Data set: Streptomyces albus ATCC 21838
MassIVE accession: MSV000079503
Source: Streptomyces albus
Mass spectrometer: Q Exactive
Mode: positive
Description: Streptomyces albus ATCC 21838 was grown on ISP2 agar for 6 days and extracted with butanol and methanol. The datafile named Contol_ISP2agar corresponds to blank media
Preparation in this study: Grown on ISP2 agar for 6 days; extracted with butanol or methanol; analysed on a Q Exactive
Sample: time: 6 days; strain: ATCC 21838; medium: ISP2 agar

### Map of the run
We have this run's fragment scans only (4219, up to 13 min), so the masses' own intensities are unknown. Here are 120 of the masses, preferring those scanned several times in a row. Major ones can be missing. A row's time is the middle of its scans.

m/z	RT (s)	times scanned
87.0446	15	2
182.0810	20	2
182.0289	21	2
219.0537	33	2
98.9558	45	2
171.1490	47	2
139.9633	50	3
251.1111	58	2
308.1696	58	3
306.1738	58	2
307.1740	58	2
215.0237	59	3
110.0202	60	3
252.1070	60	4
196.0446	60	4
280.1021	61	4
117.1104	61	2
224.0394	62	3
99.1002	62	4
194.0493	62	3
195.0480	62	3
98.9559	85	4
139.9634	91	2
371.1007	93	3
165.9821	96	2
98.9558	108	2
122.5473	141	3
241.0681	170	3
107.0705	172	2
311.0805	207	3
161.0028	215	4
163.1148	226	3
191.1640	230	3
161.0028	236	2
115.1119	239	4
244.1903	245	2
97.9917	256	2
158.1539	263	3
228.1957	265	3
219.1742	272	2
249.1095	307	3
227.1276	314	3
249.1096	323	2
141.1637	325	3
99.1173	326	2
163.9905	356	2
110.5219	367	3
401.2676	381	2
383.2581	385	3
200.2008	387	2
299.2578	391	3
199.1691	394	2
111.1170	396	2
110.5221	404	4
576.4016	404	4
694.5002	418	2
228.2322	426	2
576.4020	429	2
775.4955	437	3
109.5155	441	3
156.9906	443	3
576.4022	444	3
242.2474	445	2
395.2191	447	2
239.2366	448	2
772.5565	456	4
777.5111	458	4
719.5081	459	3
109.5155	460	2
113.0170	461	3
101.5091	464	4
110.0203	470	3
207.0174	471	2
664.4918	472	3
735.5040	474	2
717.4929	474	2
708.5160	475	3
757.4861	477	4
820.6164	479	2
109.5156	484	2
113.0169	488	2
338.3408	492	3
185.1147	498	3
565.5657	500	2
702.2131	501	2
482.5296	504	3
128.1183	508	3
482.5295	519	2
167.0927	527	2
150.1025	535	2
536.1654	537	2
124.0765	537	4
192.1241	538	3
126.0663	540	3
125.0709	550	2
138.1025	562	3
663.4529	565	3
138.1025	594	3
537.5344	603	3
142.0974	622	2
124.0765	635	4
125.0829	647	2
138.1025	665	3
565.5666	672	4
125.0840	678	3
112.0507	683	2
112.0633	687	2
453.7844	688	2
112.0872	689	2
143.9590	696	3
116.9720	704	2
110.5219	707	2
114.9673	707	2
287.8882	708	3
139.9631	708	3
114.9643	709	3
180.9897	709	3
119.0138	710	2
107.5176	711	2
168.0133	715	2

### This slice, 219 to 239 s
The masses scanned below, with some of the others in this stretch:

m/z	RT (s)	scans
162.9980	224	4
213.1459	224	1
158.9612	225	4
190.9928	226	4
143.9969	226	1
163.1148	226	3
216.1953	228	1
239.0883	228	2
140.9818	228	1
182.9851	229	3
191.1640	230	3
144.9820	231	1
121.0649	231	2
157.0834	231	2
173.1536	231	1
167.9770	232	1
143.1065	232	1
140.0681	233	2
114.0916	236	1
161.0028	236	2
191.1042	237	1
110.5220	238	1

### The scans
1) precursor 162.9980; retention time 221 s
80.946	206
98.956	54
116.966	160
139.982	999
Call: Reads as inorganic or metal-containing ion.

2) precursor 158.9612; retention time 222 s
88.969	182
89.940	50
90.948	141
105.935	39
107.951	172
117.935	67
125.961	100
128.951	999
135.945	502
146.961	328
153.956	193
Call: Reads as inorganic or metal-containing ion.

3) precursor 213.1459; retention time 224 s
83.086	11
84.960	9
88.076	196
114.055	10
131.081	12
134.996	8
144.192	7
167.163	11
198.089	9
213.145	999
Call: Ion formula probably C7H21N2O5+.
Peak assignments:
213.145 C7H21N2O5+ precursor
131.081 C5H11N2O2+
114.055 C5H8NO2+
88.076 C4H10NO+
83.086 C6H11+

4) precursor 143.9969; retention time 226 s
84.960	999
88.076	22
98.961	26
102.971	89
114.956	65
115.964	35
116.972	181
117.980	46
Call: Reads as inorganic or metal-containing ion.

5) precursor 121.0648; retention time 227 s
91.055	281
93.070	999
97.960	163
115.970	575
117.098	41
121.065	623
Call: Composition C8H9O+; not identified further. Likely class: Benzene and substituted derivatives.
Peak assignments:
121.065 C8H9O+ precursor
93.070 C7H9+ (loss of CO)
91.055 C7H7+ (loss of CH2O)

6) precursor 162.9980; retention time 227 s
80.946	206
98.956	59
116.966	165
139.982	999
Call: Reads as inorganic or metal-containing ion.

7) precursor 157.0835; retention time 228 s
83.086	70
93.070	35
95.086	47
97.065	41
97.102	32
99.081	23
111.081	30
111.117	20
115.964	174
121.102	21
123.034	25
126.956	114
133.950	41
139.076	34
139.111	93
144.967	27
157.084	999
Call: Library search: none. No formula scored well.

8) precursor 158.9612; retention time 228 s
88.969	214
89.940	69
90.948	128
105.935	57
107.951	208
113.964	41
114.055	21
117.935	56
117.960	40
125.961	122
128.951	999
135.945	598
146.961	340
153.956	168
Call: Reads as inorganic or metal-containing ion.

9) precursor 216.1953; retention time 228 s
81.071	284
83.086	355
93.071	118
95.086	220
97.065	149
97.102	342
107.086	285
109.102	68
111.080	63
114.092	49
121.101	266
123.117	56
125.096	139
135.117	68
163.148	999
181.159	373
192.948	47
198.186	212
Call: Composition C12H26NO2+; not identified further.
Peak assignments:
198.186 C12H24NO+ (loss of H2O)
181.159 C12H21O+ (loss of H2O + NH3)
163.148 C12H19+ (loss of 2 H2O + NH3)
135.117 C10H15+
123.117 C9H15+
121.101 C9H13+
114.092 C6H12NO+
111.080 C7H11O+
109.102 C8H13+
107.086 C8H11+
97.102 C7H13+
97.065 C6H9O+
95.086 C7H11+
93.071 C7H9+
83.086 C6H11+
81.071 C6H9+

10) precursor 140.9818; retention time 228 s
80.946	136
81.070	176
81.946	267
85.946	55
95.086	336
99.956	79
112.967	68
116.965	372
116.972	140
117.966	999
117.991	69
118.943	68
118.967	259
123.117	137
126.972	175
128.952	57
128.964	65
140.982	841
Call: Reads as inorganic or metal-containing ion.

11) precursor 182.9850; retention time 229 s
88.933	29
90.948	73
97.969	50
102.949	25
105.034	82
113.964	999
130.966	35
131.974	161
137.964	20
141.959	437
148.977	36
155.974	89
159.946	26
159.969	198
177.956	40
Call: Reads as inorganic or metal-containing ion.

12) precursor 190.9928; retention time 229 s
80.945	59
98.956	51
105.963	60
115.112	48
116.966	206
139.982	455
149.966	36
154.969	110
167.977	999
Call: Reads as inorganic or metal-containing ion.

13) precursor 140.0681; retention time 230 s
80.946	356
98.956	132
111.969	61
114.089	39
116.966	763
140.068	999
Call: Reads as inorganic or metal-containing ion.

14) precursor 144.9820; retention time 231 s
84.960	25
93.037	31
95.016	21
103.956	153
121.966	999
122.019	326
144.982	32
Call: Reads as inorganic or metal-containing ion.

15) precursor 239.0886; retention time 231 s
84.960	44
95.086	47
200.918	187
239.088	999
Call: Composition C10H16NaO5+; not identified further. This ion alone may not settle the call.

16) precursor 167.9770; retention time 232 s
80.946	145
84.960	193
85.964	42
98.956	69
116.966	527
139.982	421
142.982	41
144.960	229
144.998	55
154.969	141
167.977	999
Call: Reads as inorganic or metal-containing ion.

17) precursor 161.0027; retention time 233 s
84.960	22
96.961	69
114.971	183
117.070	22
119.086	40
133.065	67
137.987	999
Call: Reads as inorganic or metal-containing ion.

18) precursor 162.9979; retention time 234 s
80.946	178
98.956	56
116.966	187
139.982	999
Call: Reads as inorganic or metal-containing ion.

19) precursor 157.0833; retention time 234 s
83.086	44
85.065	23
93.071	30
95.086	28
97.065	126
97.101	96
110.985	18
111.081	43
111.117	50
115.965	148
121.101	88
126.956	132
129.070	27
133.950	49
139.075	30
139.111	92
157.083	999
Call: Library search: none. No formula scored well. Fragments with one fitting formula: 85.065 C5H9O+.

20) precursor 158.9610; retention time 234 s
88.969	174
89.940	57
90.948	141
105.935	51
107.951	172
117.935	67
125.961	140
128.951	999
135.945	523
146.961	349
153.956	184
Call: Reads as inorganic or metal-containing ion.

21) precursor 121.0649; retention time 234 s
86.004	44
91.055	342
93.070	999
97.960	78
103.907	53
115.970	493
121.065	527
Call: Composition C8H9O+; not identified further. Likely class: Benzene and substituted derivatives.
Peak assignments:
121.065 C8H9O+ precursor
93.070 C7H9+ (loss of CO)
91.055 C7H7+ (loss of CH2O)

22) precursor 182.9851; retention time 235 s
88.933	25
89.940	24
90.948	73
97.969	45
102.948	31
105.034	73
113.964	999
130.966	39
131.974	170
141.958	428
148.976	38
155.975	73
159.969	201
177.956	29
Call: Reads as inorganic or metal-containing ion.

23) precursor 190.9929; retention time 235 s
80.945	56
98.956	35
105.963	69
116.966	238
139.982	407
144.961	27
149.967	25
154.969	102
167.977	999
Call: Reads as inorganic or metal-containing ion.

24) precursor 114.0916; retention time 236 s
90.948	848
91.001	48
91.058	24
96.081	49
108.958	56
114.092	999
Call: Composition C6H12NO+; not identified further.

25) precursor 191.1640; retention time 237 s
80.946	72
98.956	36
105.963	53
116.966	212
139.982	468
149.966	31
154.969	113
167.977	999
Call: Reads as inorganic or metal-containing ion.

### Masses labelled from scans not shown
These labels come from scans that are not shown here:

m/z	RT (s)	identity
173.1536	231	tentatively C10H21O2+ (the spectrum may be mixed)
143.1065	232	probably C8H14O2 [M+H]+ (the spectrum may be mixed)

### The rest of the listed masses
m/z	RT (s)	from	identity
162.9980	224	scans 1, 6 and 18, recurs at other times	probably an inorganic or metal-containing ion (perhaps background, or a peak's tail)
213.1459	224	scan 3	tentatively C7H21N2O5+
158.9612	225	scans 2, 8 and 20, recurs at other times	probably an inorganic or metal-containing ion (perhaps background, or a peak's tail)
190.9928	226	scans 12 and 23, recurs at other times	probably an inorganic or metal-containing ion (perhaps background, or a peak's tail)
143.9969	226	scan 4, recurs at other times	probably an inorganic or metal-containing ion (perhaps background, or a peak's tail)
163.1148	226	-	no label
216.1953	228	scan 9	C12H26NO2+
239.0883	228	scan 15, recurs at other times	probably C10H16NaO5+ (perhaps background, or a peak's tail)
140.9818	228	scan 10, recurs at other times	probably an inorganic or metal-containing ion (perhaps background, or a peak's tail)
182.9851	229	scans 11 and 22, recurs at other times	probably an inorganic or metal-containing ion (perhaps background, or a peak's tail)
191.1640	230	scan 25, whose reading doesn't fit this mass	no label
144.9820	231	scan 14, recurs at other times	probably an inorganic or metal-containing ion (perhaps background, or a peak's tail)
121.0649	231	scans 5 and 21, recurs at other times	C8H9O+ (perhaps background, or a peak's tail)
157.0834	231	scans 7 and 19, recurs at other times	no label (perhaps background, or a peak's tail)
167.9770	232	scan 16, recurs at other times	probably an inorganic or metal-containing ion (perhaps background, or a peak's tail)
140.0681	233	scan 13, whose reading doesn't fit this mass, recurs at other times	no label (perhaps background, or a peak's tail)
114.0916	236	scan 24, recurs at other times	probably C6H12NO+ (perhaps background, or a peak's tail)
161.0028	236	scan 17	probably an inorganic or metal-containing ion
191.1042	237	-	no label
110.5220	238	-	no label